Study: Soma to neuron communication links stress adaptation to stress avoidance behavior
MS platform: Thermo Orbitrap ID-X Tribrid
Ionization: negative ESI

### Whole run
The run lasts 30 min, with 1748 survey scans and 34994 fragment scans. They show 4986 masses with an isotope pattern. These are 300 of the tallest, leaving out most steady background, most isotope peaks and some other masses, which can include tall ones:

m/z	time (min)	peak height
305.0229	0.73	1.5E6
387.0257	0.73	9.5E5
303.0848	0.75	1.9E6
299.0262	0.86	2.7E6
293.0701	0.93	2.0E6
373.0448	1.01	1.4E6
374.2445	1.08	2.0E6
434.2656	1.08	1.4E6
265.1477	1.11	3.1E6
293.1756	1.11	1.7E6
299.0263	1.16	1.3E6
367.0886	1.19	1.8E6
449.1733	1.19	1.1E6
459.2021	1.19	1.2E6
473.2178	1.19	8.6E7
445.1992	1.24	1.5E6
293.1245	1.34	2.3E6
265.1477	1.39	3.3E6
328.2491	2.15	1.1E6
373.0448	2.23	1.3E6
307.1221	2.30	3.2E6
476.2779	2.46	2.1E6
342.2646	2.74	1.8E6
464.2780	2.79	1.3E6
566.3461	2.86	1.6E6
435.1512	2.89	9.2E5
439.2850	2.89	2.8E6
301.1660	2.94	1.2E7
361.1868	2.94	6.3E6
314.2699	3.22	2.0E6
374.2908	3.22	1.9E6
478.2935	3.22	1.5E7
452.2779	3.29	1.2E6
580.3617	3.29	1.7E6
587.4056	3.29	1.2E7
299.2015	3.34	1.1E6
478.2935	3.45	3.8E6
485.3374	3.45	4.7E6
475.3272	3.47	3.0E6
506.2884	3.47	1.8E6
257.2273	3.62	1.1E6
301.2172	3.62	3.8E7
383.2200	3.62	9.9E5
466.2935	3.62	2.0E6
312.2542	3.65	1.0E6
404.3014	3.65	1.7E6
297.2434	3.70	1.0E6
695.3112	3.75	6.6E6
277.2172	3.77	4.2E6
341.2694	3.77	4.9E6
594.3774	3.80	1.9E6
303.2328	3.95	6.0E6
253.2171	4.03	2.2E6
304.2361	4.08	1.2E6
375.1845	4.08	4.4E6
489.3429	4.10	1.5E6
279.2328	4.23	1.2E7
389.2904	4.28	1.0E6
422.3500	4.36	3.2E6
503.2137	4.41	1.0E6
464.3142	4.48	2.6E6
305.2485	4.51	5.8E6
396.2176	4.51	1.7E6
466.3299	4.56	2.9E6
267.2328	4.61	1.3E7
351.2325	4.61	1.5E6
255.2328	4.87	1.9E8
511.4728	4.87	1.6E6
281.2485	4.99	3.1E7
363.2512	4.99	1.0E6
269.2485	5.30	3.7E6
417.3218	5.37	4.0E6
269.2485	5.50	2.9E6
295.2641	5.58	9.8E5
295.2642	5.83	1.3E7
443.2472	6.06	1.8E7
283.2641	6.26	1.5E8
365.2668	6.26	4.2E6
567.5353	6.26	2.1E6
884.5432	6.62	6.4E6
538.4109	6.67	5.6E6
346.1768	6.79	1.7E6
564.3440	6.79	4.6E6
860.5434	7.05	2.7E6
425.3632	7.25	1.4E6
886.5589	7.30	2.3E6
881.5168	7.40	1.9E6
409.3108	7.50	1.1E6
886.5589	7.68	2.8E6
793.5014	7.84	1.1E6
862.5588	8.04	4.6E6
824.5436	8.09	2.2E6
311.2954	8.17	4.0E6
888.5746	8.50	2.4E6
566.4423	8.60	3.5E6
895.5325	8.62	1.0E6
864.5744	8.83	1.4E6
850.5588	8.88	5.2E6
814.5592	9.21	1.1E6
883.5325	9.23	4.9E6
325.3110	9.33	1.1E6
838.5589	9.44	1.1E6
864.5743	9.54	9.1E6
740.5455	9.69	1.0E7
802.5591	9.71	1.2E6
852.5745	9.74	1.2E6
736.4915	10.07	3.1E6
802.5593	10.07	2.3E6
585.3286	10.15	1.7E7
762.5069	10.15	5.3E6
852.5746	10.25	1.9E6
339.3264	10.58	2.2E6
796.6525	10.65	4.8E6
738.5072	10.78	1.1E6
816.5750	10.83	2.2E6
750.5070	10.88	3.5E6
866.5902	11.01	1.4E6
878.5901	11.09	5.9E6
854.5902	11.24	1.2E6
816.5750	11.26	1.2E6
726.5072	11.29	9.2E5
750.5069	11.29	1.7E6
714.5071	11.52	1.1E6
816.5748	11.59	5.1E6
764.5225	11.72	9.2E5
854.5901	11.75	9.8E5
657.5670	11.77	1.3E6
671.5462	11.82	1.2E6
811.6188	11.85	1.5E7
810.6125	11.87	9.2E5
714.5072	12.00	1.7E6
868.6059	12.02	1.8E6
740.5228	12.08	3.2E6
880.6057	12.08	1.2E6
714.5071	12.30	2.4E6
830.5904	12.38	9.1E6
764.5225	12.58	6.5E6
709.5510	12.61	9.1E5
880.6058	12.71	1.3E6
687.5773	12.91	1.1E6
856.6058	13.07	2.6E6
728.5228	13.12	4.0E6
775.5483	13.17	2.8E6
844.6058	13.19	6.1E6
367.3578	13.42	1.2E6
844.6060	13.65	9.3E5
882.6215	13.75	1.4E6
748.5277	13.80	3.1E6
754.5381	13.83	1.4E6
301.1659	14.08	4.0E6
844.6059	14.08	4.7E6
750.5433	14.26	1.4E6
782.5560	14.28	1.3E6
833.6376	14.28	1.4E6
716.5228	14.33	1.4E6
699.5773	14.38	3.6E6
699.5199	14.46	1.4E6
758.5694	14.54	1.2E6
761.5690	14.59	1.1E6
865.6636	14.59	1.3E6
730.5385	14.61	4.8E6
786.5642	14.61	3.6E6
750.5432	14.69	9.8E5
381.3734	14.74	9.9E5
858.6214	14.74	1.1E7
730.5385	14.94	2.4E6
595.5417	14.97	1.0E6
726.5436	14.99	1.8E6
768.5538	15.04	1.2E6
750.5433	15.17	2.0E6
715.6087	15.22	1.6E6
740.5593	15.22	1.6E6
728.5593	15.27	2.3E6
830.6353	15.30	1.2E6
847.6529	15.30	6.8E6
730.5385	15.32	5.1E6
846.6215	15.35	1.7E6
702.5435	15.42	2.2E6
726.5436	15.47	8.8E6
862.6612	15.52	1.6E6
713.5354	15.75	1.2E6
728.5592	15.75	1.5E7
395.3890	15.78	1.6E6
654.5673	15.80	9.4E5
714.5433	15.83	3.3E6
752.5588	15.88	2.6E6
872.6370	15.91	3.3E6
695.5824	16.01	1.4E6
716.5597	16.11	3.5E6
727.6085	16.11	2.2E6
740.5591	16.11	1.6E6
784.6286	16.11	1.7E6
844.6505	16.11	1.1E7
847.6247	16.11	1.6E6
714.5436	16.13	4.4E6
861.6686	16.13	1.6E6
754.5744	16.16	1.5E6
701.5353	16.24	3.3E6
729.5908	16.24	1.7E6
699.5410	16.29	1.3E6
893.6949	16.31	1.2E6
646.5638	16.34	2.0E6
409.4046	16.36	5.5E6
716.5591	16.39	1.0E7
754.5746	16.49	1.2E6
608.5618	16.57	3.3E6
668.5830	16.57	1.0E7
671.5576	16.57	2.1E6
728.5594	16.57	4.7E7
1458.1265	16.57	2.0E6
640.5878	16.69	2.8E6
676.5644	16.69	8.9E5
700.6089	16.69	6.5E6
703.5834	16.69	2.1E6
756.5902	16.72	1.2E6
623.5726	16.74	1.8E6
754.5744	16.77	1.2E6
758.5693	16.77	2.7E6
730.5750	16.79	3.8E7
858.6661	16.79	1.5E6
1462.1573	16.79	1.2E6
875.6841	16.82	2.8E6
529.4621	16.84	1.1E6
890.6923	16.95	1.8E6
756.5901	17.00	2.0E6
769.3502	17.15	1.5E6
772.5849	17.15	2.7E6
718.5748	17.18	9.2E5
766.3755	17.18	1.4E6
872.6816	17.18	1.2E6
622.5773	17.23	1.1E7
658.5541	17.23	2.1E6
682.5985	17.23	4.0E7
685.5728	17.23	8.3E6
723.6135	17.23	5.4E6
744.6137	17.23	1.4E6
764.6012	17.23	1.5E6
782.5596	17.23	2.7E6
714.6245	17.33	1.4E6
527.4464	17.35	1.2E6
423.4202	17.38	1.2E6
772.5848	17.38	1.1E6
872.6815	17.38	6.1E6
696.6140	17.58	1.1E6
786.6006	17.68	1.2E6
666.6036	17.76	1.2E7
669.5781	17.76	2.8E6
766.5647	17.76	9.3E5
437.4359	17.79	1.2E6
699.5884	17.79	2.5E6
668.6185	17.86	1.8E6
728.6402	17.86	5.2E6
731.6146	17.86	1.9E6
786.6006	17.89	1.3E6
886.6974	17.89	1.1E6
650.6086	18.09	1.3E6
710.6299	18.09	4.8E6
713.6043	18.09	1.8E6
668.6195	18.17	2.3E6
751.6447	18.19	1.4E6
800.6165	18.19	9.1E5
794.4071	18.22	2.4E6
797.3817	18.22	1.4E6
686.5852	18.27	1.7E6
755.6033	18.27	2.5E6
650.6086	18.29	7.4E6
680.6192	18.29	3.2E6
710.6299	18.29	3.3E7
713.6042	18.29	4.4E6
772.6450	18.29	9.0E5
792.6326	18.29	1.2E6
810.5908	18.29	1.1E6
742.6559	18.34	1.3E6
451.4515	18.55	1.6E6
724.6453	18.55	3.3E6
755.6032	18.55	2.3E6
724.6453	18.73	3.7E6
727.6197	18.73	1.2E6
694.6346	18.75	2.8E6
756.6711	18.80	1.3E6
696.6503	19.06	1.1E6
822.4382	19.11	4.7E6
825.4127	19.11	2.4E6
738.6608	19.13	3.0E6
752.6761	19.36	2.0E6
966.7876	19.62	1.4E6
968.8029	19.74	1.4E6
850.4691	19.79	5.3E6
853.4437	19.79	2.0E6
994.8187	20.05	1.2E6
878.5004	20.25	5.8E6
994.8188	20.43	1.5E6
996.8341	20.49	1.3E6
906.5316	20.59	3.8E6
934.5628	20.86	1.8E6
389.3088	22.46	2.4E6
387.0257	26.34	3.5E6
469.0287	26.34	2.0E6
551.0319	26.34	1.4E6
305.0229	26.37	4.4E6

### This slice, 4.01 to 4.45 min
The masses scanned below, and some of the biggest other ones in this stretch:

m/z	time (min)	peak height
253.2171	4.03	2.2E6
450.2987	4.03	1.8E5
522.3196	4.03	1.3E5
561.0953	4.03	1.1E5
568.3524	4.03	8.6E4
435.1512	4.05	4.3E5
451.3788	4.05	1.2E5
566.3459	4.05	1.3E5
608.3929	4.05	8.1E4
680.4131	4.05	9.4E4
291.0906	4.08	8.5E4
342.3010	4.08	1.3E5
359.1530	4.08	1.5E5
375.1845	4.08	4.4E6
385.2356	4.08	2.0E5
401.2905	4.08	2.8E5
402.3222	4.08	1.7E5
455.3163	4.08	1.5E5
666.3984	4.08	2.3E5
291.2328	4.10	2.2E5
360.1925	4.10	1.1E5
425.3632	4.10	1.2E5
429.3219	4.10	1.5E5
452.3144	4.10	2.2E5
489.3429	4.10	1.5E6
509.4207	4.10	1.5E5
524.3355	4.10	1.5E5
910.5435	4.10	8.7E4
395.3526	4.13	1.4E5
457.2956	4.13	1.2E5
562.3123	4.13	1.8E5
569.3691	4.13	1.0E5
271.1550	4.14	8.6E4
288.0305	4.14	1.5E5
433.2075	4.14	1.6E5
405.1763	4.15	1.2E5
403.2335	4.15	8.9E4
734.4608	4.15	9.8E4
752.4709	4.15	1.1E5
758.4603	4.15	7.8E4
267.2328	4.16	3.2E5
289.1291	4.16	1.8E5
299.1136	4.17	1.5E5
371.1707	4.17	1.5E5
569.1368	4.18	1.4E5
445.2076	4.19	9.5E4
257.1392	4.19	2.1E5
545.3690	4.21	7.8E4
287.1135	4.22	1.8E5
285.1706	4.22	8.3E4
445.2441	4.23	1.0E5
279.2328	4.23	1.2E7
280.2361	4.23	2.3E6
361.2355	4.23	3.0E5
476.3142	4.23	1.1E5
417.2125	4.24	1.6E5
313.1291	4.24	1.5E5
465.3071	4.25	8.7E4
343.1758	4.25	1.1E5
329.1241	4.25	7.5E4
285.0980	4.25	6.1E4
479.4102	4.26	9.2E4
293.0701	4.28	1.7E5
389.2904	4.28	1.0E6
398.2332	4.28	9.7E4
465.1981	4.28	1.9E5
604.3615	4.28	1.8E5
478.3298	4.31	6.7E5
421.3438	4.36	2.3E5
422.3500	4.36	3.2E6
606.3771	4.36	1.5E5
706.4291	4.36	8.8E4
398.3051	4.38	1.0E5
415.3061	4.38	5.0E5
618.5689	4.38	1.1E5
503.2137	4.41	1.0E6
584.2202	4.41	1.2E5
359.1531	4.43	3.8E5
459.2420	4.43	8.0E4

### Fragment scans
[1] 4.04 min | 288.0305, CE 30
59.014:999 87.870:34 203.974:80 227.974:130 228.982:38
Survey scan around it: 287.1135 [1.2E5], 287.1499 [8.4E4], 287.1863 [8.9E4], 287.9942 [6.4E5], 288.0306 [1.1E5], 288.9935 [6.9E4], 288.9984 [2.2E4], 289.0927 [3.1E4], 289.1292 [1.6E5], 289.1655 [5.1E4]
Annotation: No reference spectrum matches. Candidate ion formulas, none certain: C11H12Cl2N3O2- 0.53. If right, neutral C11H13Cl2N3O2, [M-H]-. If C11H12Cl2N3O2-: fragment formulas: 227.974 C8H4Cl2N3O-, 203.974 C6H4Cl2N3O-, 59.014 C2H3O2-. The spectrum may be mixed.

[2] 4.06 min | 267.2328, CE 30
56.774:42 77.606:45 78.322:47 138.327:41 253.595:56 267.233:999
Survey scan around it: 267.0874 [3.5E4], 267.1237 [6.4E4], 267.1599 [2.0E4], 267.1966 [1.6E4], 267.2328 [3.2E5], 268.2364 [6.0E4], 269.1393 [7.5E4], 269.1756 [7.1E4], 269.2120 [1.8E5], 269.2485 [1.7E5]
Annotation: Ion formula C17H31O2-; adduct and structure open. A better scan would help confirm this.

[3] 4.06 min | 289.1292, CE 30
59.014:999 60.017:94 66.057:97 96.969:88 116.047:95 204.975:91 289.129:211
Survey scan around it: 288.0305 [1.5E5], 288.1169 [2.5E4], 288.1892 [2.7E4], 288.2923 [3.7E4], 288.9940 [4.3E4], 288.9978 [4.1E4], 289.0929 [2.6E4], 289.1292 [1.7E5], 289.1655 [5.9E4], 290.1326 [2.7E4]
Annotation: Ion formula C13H21O7-; adduct and structure open. A better scan would help confirm this. (p = 0.95) The spectrum may be mixed.
Fragment ions: 59.014 = C2H3O2-; 289.129 = C13H21O7- precursor

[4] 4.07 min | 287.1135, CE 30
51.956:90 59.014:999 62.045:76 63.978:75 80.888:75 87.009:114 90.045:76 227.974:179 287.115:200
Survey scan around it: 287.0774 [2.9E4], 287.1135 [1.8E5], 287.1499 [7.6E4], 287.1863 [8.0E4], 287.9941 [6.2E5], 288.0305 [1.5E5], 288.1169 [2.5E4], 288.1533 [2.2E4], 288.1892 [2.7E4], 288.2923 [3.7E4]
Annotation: Ion formula C13H19O7-; adduct and structure open. A better scan would help confirm this. (p = 0.92) The spectrum may be mixed.
Fragment ions: 59.014 = C2H3O2-; 87.009 = C3H3O3-; 287.115 = C13H19O7- precursor

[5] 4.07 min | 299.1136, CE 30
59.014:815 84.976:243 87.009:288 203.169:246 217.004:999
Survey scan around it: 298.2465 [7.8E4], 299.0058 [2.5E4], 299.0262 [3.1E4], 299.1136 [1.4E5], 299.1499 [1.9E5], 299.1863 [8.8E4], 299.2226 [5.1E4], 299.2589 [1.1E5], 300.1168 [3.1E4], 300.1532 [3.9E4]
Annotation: Tentative composition C14H19O7-. A better scan would help confirm this. The spectrum may be mixed.

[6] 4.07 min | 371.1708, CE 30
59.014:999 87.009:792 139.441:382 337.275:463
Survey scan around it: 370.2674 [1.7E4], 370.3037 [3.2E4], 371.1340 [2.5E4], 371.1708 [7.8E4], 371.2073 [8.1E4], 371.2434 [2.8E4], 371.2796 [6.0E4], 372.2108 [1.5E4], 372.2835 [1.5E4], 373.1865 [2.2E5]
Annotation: Tentative composition C18H27O8-. (p = 0.77) The spectrum may be mixed.
Fragment ions: 59.014 = C2H3O2-; 87.009 = C3H3O3-

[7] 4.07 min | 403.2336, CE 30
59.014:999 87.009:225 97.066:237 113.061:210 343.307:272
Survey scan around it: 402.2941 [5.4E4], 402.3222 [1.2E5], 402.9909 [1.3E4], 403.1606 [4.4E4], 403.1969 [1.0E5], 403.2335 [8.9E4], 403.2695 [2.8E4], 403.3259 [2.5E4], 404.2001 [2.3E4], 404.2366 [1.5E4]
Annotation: Ion formula C20H35O8-; adduct and structure open. A better scan would help confirm this. (p = 0.95) The spectrum may be mixed.
Fragment ions: 59.014 = C2H3O2-; 87.009 = C3H3O3-; 97.066 = C6H9O-; 113.061 = C6H9O2-

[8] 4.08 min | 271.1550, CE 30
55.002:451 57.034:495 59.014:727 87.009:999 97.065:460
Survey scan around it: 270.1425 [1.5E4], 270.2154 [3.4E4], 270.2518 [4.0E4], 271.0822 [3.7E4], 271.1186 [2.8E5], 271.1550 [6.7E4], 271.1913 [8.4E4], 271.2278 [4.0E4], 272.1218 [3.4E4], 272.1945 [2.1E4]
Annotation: Tentative composition C14H23O5-. (p = 0.57) The spectrum may be mixed.
Fragment ions: 57.034 = C3H5O-; 59.014 = C2H3O2-; 87.009 = C3H3O3- (C11H20O2 lost); 97.065 = C6H9O- (C8H14O4 lost)

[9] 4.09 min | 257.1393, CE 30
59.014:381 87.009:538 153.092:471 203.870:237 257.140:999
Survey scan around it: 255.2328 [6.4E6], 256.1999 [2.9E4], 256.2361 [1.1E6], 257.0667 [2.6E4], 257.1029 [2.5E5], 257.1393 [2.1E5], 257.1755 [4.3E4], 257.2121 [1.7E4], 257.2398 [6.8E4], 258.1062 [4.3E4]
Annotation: Tentative composition C13H21O5-. (p = 0.64) The spectrum may be mixed.
Fragment ions: 59.014 = C2H3O2- (C11H18O3 lost); 87.009 = C3H3O3- (C10H18O2 lost); 153.092 = C9H13O2- (C4H8O3 lost); 257.140 = C13H21O5- precursor

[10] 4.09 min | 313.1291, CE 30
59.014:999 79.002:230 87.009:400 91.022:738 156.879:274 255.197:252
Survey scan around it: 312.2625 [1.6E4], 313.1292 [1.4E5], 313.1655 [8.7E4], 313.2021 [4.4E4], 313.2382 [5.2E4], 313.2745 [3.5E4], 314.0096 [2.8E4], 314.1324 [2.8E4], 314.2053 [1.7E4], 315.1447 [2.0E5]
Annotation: Ion formula C15H21O7-; adduct and structure open. Another ion of the same compound would help confirm this. The spectrum may be mixed.

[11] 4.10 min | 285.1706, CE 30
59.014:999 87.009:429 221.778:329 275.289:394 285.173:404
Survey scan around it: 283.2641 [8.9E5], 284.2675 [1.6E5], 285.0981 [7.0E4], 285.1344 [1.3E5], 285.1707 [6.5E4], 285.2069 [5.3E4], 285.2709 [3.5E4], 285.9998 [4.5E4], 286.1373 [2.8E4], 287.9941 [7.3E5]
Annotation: Tentative composition C15H25O5-. (p = 0.85) The spectrum may be mixed.
Fragment ions: 59.014 = C2H3O2-; 87.009 = C3H3O3- (C12H22O2 lost); 285.173 = C15H25O5- precursor

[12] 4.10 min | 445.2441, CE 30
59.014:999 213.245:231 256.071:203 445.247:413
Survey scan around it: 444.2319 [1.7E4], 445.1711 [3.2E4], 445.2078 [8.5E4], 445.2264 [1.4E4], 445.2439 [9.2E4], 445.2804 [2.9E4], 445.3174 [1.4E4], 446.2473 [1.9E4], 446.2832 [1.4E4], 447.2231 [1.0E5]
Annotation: Tentative composition C22H37O9-. A better scan would help confirm this. (p = 0.83) The spectrum may be mixed.
Fragment ions: 59.014 = C2H3O2-; 445.247 = C22H37O9- precursor

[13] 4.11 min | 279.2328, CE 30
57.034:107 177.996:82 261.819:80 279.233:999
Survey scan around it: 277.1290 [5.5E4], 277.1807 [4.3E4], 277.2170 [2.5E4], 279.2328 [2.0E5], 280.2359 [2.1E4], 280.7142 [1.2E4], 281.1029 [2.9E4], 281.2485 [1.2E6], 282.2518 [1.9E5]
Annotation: Tentative composition C18H31O2-.

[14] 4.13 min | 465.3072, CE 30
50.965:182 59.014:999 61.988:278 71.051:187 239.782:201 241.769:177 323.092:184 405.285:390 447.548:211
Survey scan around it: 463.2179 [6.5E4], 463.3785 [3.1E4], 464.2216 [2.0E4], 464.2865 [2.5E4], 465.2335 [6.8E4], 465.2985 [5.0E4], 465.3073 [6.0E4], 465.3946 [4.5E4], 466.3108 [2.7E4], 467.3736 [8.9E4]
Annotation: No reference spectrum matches. Candidate ion formulas, none certain: C23H45O9- 0.15. The spectrum may be mixed.

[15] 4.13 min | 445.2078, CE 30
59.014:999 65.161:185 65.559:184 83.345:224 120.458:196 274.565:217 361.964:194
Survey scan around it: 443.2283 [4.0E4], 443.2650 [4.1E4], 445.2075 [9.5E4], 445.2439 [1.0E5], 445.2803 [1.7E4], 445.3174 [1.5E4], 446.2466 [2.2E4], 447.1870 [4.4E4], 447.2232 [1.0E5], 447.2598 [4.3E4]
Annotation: Ion formula C21H33O10-; adduct and structure open. Another ion of the same compound would help confirm this. Some main peaks are unassigned, so the spectrum may be mixed. The spectrum may be mixed.

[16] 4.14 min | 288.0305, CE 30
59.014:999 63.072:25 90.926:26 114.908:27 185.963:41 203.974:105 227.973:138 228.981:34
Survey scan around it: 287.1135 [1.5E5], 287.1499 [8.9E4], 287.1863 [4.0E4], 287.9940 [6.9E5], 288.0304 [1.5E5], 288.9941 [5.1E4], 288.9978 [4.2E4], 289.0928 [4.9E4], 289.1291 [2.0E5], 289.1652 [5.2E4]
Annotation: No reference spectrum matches. Candidate ion formulas, none certain: C11H12Cl2N3O2- 0.64. If right, neutral C11H13Cl2N3O2, [M-H]-. If C11H12Cl2N3O2-: assigned ions: 227.973 C8H4Cl2N3O-, 203.974 C6H4Cl2N3O-, 185.963 C6H2Cl2N3-, 59.014 C2H3O2-. The spectrum may be mixed.

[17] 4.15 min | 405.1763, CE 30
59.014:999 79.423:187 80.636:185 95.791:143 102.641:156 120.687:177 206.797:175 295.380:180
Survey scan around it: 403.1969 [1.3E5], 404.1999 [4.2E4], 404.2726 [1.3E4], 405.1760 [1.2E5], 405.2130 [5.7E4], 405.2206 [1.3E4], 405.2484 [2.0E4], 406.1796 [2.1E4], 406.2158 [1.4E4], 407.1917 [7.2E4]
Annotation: Tentative composition C18H29O10-. A better scan would help confirm this. Some main peaks are unassigned, so the spectrum may be mixed.

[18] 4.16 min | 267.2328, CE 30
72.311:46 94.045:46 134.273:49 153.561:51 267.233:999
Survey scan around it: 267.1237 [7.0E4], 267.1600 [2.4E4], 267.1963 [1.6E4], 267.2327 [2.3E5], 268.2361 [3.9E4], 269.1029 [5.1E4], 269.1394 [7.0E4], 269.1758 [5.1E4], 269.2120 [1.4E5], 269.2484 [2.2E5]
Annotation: Ion formula C17H31O2-; adduct and structure open. A better scan would help confirm this.

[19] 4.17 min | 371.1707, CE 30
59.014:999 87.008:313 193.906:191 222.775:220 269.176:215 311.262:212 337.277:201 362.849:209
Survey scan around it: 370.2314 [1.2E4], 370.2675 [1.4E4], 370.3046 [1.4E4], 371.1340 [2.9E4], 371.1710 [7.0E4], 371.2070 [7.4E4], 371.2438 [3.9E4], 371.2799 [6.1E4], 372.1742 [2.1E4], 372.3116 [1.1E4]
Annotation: Tentative composition C18H27O8-. (p = 0.65) The spectrum may be mixed.
Fragment ions: 59.014 = C2H3O2-; 87.008 = C3H3O3-; 269.176 = C15H25O4- (C3H2O4 lost)

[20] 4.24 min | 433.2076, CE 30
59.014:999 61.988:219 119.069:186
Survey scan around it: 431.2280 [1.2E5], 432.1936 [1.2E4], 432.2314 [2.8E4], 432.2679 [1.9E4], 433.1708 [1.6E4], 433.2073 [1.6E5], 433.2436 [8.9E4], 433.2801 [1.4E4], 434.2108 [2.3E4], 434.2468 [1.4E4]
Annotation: Tentative composition C20H33O10-. A better scan would help confirm this. (p = 0.89).
Fragment ions: 59.014 = C2H3O2-

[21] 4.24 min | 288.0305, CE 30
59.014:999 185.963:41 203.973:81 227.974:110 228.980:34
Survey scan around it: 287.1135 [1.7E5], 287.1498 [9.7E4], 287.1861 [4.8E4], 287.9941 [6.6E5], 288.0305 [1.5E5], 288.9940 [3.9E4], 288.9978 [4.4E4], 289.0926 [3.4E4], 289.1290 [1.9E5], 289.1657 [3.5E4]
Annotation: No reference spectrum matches. Candidate ion formulas, none certain: C11H12Cl2N3O2- 0.70. If right, neutral C11H13Cl2N3O2, [M-H]-. If C11H12Cl2N3O2-: assigned product ions: 227.974 C8H4Cl2N3O-, 203.973 C6H4Cl2N3O-, 185.963 C6H2Cl2N3-, 59.014 C2H3O2-. The spectrum may be mixed.

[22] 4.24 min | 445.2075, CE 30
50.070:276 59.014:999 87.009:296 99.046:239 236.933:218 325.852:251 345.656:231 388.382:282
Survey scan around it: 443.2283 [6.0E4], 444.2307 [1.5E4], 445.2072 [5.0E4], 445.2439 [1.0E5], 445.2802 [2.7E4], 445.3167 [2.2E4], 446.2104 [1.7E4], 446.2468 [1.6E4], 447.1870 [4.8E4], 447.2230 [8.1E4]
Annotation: Tentative composition C21H33O10-. Another ion of the same compound would help confirm this. (p = 0.83) The spectrum may be mixed.
Fragment ions: 59.014 = C2H3O2-; 87.009 = C3H3O3-; 99.046 = C5H7O2-

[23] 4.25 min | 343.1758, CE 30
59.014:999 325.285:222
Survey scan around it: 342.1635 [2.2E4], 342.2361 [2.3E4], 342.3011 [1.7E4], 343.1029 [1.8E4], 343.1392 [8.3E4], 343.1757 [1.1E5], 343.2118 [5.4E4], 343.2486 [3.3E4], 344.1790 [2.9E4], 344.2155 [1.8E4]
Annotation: Ion formula C17H27O7-; adduct and structure open. A better scan would help confirm this. (p = 0.97) The spectrum may be mixed.
Fragment ions: 59.014 = C2H3O2-

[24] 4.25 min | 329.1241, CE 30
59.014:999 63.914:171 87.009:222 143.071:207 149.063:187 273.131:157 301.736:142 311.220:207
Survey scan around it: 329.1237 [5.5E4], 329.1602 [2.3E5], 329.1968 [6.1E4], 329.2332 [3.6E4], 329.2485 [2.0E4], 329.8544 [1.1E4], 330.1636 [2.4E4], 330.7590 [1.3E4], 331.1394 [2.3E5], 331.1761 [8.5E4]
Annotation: Tentative composition C15H21O8-. A better scan would help confirm this. (p = 0.88) The spectrum may be mixed.
Fragment ions: 59.014 = C2H3O2-; 87.009 = C3H3O3-; 143.071 = C7H11O3- (C8H10O5 lost)

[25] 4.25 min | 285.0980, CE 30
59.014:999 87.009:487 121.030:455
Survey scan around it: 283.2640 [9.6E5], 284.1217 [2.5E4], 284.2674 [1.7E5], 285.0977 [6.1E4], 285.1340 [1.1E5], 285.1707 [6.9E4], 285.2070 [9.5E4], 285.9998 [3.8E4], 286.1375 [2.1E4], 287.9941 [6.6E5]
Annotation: Tentative composition C13H17O7-. Another ion of the same compound would help confirm this. (p = 0.79) The spectrum may be mixed.
Fragment ions: 59.014 = C2H3O2-; 87.009 = C3H3O3- (C10H14O4 lost); 121.030 = C7H5O2- (C6H12O5 lost)

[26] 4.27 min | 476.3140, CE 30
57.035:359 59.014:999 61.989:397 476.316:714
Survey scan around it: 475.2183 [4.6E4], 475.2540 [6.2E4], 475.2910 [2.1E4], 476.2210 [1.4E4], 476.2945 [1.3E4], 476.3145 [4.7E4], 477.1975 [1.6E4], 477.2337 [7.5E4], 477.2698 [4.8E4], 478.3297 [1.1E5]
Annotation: Ion formula C24H47NO6P-; adduct and structure open. Another ion of the same compound would help confirm this. (p = 0.95).
Fragment ions: 57.035 = C3H5O-; 59.014 = C2H3O2-; 476.316 = C24H47NO6P- precursor

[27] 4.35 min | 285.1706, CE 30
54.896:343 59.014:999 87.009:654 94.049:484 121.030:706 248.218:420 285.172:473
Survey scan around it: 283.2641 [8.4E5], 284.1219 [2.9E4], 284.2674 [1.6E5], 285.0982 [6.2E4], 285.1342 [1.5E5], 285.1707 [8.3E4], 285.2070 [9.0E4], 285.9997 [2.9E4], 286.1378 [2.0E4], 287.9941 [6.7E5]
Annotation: Tentative composition C15H25O5-. (p = 0.57) The spectrum may be mixed.
Fragment ions: 59.014 = C2H3O2-; 87.009 = C3H3O3- (C12H22O2 lost); 121.030 = C7H5O2-; 285.172 = C15H25O5- precursor

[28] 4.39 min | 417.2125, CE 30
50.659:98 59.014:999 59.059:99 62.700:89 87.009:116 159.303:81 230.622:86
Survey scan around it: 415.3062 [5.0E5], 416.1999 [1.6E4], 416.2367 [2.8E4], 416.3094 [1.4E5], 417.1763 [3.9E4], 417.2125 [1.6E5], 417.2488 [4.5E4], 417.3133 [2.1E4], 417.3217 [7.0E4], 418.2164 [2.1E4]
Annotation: Tentative composition C20H33O9-. (p = 0.85) The spectrum may be mixed.
Fragment ions: 59.014 = C2H3O2-; 87.009 = C3H3O3-

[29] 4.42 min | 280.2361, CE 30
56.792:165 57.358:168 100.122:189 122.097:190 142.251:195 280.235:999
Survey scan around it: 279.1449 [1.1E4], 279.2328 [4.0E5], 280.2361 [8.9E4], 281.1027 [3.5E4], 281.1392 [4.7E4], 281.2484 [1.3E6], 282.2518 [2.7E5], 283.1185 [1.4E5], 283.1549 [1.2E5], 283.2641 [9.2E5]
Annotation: Tentative composition C18H31O2-. What was isolated is the M+1 isotope of that ion.

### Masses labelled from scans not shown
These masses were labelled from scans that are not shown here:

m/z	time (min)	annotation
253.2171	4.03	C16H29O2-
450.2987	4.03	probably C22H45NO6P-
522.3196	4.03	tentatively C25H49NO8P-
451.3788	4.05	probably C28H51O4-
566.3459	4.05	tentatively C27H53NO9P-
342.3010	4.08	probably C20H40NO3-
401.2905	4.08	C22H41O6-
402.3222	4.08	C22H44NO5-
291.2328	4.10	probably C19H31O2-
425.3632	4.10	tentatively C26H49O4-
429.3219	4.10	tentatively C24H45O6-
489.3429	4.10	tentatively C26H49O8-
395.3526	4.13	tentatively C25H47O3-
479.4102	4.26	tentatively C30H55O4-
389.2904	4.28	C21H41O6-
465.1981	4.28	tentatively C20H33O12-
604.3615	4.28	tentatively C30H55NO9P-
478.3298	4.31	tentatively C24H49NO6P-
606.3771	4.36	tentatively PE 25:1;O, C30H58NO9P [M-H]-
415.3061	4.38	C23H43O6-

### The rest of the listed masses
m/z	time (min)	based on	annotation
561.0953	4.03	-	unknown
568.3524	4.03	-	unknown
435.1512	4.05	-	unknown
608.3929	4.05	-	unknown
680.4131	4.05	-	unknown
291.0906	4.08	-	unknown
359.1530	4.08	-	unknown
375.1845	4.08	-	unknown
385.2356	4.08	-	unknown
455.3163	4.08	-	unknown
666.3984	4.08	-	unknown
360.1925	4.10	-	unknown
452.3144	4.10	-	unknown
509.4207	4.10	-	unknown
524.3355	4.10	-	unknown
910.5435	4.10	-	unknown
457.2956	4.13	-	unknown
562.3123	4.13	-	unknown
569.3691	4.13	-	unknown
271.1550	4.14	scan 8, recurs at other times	tentatively C14H23O5- (the spectrum may be mixed) (perhaps background, or a peak's tail)
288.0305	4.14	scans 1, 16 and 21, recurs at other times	unknown (perhaps background, or a peak's tail)
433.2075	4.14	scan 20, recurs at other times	tentatively C20H33O10- (perhaps background, or a peak's tail)
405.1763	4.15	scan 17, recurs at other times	tentatively C18H29O10- (the spectrum may be mixed) (perhaps background, or a peak's tail)
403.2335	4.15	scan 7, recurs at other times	probably C20H35O8- (the spectrum may be mixed) (perhaps background, or a peak's tail)
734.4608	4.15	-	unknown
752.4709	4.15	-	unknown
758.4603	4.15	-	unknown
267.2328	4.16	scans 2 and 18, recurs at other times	probably C17H31O2- (perhaps background, or a peak's tail)
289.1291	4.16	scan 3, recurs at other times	probably C13H21O7- (the spectrum may be mixed) (perhaps background, or a peak's tail)
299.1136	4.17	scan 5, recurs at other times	tentatively C14H19O7- (the spectrum may be mixed) (perhaps background, or a peak's tail)
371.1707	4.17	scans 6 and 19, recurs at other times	tentatively C18H27O8- (the spectrum may be mixed) (perhaps background, or a peak's tail)
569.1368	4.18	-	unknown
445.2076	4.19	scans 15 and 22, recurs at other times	probably C21H33O10- (the spectrum may be mixed) (perhaps background, or a peak's tail)
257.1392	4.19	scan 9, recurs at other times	tentatively C13H21O5- (the spectrum may be mixed) (perhaps background, or a peak's tail)
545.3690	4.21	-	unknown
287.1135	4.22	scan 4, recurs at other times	probably C13H19O7- (the spectrum may be mixed) (perhaps background, or a peak's tail)
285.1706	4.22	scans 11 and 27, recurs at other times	tentatively C15H25O5- (the spectrum may be mixed) (perhaps background, or a peak's tail)
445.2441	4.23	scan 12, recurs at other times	tentatively C22H37O9- (the spectrum may be mixed) (perhaps background, or a peak's tail)
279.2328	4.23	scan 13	tentatively C18H31O2-
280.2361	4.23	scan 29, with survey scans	probably an isotope peak of 279.2328
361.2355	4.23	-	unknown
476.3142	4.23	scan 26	probably C24H47NO6P-
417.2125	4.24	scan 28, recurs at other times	tentatively C20H33O9- (the spectrum may be mixed) (perhaps background, or a peak's tail)
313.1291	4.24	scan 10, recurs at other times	probably C15H21O7- (the spectrum may be mixed) (perhaps background, or a peak's tail)
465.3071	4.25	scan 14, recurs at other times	unknown (perhaps background, or a peak's tail)
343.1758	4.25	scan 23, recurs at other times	probably C17H27O7- (the spectrum may be mixed) (perhaps background, or a peak's tail)
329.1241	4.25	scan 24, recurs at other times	tentatively C15H21O8- (the spectrum may be mixed) (perhaps background, or a peak's tail)
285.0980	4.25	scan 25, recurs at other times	tentatively C13H17O7- (the spectrum may be mixed) (perhaps background, or a peak's tail)
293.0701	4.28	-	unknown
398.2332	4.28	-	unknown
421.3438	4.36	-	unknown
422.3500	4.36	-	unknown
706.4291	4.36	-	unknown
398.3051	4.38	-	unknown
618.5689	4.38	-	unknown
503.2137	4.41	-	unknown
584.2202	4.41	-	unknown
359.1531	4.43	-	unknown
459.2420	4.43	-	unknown